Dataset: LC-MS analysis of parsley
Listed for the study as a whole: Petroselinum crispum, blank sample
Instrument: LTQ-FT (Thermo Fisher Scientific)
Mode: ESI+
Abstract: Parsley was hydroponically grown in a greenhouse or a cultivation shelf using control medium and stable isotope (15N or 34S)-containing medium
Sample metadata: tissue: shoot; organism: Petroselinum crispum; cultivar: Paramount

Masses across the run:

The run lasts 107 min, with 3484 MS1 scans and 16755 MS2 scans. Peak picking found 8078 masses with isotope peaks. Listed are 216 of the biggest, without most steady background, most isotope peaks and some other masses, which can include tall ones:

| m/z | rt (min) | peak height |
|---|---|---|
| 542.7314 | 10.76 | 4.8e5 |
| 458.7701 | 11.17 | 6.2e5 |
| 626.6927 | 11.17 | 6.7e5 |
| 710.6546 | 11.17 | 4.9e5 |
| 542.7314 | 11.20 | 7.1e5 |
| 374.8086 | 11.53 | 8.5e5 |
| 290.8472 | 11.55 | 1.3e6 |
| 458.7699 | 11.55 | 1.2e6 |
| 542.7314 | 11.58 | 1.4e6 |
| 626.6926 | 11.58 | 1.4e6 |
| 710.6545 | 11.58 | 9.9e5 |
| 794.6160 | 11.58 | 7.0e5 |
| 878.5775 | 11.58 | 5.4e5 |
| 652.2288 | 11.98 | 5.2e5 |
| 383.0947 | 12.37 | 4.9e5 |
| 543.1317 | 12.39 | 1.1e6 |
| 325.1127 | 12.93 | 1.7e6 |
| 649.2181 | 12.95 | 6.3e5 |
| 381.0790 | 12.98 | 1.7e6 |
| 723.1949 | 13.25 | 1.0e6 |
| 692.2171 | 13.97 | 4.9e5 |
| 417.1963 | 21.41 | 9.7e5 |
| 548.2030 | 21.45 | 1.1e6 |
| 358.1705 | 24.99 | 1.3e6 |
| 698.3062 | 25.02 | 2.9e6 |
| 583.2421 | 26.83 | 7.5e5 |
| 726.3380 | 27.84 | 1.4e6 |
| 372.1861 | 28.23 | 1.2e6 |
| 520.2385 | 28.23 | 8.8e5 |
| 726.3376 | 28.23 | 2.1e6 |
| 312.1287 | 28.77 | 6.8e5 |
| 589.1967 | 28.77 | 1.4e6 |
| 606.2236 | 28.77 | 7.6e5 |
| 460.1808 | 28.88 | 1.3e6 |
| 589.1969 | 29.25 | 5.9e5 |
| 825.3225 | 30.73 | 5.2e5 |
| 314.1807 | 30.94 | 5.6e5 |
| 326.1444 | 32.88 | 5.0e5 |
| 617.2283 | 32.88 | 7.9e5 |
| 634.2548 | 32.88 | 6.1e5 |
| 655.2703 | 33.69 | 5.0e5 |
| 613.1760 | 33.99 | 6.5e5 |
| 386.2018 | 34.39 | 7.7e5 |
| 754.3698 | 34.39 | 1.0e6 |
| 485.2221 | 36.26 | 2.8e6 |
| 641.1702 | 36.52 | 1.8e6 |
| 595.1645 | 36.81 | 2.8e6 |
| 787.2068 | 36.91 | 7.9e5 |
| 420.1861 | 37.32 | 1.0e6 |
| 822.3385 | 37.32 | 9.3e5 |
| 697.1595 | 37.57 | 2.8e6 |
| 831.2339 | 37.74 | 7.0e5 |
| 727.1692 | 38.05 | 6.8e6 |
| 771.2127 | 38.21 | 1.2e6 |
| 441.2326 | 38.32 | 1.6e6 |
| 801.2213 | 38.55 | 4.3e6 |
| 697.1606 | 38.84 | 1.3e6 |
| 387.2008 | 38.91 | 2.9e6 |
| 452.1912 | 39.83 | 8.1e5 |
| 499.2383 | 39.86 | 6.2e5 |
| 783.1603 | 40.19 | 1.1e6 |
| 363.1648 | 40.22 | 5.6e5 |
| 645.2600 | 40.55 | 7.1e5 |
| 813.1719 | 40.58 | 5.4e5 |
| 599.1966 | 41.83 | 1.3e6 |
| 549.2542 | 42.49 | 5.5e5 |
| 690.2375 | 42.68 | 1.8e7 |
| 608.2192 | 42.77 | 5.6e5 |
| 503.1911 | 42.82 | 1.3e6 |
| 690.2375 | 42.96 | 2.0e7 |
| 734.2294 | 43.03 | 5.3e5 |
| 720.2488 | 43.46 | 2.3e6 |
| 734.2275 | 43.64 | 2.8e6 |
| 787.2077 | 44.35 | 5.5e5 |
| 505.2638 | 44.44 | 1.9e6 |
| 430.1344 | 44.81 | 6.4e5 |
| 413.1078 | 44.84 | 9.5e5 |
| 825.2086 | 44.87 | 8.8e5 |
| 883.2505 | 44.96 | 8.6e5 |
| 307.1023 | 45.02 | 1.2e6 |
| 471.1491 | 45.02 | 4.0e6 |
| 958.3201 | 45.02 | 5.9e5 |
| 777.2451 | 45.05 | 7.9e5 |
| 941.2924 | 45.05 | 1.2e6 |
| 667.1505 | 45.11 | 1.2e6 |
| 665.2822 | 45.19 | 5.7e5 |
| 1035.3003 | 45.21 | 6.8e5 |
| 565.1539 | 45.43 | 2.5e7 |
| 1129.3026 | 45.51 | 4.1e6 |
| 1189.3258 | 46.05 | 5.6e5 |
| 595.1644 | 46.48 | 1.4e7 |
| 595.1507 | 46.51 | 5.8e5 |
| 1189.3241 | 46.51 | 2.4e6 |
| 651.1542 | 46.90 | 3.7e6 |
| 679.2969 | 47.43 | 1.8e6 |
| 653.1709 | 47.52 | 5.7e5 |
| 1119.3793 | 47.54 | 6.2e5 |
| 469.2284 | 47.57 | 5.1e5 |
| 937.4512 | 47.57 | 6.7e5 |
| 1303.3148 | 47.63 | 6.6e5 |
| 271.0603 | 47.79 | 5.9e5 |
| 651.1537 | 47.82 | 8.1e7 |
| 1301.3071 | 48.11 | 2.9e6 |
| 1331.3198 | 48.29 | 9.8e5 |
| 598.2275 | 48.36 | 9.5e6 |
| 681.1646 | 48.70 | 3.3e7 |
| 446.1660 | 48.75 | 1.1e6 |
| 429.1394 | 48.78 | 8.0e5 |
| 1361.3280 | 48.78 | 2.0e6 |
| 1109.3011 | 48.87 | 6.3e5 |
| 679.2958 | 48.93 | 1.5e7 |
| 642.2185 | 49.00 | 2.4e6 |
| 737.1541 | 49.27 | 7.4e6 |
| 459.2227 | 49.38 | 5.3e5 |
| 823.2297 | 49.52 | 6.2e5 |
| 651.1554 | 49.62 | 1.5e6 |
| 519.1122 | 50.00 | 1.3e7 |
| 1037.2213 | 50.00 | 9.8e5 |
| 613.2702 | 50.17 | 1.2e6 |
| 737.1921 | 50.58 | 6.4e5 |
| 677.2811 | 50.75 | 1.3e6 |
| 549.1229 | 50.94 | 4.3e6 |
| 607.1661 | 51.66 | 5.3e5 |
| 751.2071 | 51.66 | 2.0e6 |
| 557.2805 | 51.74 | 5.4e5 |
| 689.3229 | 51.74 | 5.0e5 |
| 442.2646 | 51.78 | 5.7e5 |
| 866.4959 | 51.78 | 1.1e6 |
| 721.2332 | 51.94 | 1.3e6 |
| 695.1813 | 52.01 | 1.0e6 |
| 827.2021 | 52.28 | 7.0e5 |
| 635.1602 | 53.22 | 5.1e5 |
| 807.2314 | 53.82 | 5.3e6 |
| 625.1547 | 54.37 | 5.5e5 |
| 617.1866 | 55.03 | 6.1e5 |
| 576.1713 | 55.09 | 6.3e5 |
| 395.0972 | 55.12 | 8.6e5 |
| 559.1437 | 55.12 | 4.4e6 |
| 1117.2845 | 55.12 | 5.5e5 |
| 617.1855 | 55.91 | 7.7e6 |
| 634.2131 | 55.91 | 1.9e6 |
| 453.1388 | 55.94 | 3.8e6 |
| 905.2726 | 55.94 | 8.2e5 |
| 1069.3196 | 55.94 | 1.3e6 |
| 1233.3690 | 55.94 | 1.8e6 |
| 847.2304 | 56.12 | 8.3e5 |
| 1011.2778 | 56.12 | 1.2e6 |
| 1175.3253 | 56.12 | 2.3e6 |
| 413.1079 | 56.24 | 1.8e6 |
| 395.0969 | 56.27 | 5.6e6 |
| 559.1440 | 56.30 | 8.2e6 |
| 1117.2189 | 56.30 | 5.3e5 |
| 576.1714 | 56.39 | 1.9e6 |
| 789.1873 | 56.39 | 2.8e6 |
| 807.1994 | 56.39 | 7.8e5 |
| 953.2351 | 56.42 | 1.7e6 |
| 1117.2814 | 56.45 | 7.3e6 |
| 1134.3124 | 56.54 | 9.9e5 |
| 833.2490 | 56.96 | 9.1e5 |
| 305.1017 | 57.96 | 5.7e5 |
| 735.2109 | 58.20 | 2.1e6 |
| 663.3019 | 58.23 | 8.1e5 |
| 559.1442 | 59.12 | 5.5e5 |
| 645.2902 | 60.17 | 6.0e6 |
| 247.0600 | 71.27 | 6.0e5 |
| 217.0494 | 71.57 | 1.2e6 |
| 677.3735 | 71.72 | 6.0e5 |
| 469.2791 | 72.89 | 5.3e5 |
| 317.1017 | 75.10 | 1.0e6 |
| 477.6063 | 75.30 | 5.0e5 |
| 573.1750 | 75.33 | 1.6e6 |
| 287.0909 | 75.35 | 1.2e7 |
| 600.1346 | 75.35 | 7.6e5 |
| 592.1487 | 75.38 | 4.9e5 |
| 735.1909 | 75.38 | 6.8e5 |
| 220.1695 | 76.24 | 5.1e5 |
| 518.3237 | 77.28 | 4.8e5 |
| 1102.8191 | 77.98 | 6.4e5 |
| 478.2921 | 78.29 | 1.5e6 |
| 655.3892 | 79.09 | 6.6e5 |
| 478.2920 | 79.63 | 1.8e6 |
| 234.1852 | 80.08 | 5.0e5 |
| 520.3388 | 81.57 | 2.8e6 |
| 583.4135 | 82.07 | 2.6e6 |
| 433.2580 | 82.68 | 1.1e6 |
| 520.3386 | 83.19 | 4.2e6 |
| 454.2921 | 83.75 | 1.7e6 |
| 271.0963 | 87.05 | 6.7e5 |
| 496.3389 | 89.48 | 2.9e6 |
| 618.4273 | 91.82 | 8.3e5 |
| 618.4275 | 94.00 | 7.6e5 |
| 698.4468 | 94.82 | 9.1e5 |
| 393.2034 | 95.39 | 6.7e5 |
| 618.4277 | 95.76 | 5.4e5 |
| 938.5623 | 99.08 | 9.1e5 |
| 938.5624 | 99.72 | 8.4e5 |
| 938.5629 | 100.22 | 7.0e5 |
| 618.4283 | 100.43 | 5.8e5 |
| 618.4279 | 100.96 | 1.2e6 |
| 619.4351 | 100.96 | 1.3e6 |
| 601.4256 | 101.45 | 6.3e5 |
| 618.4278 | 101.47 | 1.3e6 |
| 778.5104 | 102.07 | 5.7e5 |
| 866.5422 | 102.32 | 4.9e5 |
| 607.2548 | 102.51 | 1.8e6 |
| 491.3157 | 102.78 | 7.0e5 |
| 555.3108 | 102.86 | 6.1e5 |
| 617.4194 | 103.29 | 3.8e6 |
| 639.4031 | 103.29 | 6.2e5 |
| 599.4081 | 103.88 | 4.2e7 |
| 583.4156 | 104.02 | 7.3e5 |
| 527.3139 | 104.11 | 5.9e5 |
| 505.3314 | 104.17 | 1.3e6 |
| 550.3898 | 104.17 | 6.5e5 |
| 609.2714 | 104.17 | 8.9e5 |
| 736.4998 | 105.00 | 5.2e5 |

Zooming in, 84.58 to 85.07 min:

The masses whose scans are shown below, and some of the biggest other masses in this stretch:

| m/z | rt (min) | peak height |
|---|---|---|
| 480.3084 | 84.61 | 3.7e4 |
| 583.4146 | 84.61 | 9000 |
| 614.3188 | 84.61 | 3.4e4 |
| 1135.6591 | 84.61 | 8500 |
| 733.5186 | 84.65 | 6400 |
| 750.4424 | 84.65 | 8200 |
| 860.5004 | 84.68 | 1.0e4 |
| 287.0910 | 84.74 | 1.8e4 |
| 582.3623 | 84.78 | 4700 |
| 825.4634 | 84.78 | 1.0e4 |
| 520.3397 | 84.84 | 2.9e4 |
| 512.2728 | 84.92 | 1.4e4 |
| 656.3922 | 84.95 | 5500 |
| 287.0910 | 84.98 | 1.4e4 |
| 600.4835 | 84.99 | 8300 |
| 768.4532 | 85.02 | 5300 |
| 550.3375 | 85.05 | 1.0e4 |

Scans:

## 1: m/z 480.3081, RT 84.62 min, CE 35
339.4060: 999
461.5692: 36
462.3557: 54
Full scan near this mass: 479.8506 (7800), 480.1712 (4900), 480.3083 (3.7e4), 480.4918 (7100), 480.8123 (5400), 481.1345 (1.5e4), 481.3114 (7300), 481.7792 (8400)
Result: Ion formula probably C23H47NO7P+. Some main peaks are unassigned, so the spectrum may be mixed. The spectrum may be mixed.

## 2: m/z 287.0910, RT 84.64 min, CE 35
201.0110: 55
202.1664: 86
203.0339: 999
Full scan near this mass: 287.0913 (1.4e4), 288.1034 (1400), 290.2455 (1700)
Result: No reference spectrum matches. Tentative formulas, best first: C16H15O5+ 0.66. If right, neutral C16H14O5, [M+H]+.

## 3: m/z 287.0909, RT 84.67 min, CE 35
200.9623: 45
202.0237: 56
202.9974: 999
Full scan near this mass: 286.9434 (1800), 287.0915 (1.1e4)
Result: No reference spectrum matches. Tentative formulas, best first: C16H15O5+ 0.60. If right, neutral C16H14O5, [M+H]+.

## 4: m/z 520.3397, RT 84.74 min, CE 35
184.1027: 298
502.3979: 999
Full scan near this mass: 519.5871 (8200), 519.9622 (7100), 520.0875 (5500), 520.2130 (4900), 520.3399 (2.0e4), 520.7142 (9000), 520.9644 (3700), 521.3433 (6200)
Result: Ion formula probably C26H51NO7P+. A better scan would help confirm this. Some main peaks are unassigned, so the spectrum may be mixed. The spectrum may be mixed.

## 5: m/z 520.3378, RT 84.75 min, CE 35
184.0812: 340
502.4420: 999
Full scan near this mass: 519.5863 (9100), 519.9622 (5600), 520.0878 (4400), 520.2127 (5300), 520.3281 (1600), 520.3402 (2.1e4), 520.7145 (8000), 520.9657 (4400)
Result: Ion formula probably C26H51NO7P+. A better scan would help confirm this. Some main peaks are unassigned, so the spectrum may be mixed. The spectrum may be mixed.

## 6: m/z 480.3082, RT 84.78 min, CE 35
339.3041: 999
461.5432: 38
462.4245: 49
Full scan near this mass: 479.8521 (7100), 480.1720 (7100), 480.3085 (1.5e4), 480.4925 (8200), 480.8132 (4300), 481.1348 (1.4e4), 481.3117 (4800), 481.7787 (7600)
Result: Ion formula probably C23H47NO7P+. (p = 0.52) The spectrum may be mixed.

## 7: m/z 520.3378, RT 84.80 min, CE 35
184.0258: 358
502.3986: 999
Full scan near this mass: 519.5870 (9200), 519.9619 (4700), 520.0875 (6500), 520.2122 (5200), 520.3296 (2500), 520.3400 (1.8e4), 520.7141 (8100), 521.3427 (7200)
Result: Ion formula probably C26H51NO7P+. A better scan would help confirm this. Some main peaks are unassigned, so the spectrum may be mixed. The spectrum may be mixed.

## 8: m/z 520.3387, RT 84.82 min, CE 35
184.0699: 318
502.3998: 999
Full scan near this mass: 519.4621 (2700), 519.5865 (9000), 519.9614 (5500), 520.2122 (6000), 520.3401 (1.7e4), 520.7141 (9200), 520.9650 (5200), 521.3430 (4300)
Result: Ion formula probably C26H51NO7P+. Some main peaks are unassigned, so the spectrum may be mixed. The spectrum may be mixed.

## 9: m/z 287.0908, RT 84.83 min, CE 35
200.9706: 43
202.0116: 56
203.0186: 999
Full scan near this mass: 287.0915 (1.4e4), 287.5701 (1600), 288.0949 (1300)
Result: Ion formula probably C16H15O5+. A better scan would help confirm this. Some main peaks are unassigned, so the spectrum may be mixed.

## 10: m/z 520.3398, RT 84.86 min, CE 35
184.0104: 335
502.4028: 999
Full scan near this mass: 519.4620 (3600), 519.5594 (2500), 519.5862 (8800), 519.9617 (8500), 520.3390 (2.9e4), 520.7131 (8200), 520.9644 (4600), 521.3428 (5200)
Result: Ion formula probably C26H51NO7P+. A better scan would help confirm this. Some main peaks are unassigned, so the spectrum may be mixed. The spectrum may be mixed.

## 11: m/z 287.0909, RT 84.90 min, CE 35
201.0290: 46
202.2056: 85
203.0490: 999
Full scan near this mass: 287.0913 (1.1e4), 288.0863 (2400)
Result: Ion formula probably C16H15O5+. (p = 0.81). Class: Coumarins and derivatives. A better scan would help confirm this.
Candidates for C16H14O5 [M+H]+, with the chance of each: 21% Oxypeucedanin, CC1(C)OC1COc1c2ccoc2cc2oc(=O)ccc12; 3% Pabulenol, C=C(C)C(O)COc1c2ccoc2cc2oc(=O)ccc12; 76% none of these

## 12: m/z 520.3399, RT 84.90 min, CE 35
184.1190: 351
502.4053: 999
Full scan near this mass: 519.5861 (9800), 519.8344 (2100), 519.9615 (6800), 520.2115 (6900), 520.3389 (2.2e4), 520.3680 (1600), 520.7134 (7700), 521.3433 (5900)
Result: Ion formula probably C26H51NO7P+. A better scan would help confirm this. Some main peaks are unassigned, so the spectrum may be mixed. The spectrum may be mixed.

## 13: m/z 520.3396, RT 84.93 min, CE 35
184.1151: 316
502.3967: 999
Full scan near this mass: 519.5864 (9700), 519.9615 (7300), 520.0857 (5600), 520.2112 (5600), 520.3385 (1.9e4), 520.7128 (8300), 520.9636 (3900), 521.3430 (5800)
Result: Ion formula probably C26H51NO7P+. A better scan would help confirm this. Some main peaks are unassigned, so the spectrum may be mixed. The spectrum may be mixed.

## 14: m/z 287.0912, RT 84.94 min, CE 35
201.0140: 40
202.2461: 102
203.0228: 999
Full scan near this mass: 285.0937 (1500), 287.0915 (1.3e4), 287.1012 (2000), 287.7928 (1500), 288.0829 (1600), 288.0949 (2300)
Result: Ion formula probably C16H15O5+. A better scan would help confirm this. Some main peaks are unassigned, so the spectrum may be mixed.

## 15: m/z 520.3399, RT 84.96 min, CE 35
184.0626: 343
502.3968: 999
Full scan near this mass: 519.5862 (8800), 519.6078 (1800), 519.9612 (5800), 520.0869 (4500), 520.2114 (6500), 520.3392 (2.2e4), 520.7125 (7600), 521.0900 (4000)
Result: Ion formula probably C26H51NO7P+. A better scan would help confirm this. Some main peaks are unassigned, so the spectrum may be mixed. The spectrum may be mixed.

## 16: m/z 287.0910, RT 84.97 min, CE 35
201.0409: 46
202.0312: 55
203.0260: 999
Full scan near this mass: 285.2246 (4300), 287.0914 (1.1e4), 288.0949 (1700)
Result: Ion formula probably C16H15O5+. A better scan would help confirm this. Some main peaks are unassigned, so the spectrum may be mixed.

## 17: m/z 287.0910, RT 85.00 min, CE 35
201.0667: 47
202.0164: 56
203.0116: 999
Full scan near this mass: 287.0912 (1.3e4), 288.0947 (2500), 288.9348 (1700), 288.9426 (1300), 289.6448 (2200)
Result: Ion formula probably C16H15O5+. A better scan would help confirm this.

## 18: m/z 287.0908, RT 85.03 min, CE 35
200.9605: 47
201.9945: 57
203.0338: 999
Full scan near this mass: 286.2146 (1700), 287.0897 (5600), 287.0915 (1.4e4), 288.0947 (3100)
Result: Ion formula probably C16H15O5+. (p = 0.82). Class: Coumarins and derivatives.
Candidates for C16H14O5 [M+H]+, with the chance of each: 29% Oxypeucedanin, CC1(C)OC1COc1c2ccoc2cc2oc(=O)ccc12; 4% Pabulenol, C=C(C)C(O)COc1c2ccoc2cc2oc(=O)ccc12; 67% none of these
Peak formulas, by exact mass: 203.0338: C11H7O4+

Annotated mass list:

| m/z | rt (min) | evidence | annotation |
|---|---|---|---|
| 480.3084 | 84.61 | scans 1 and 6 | tentatively C23H47NO7P+ (the spectrum may be mixed) |
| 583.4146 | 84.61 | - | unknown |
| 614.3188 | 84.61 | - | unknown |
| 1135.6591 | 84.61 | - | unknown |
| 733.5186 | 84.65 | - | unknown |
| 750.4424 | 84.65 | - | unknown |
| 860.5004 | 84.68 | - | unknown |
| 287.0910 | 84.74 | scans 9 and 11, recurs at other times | tentatively C16H15O5+ (the spectrum may be mixed) (perhaps background, or a peak's tail) |
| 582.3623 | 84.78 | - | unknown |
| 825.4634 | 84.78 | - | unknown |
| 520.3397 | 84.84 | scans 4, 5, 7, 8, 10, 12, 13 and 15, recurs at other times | tentatively C26H51NO7P+ (the spectrum may be mixed) (perhaps background, or a peak's tail) |
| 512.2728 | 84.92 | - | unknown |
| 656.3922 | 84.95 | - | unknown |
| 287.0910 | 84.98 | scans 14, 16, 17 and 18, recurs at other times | tentatively C16H15O5+ (the spectrum may be mixed) (perhaps background, or a peak's tail) |
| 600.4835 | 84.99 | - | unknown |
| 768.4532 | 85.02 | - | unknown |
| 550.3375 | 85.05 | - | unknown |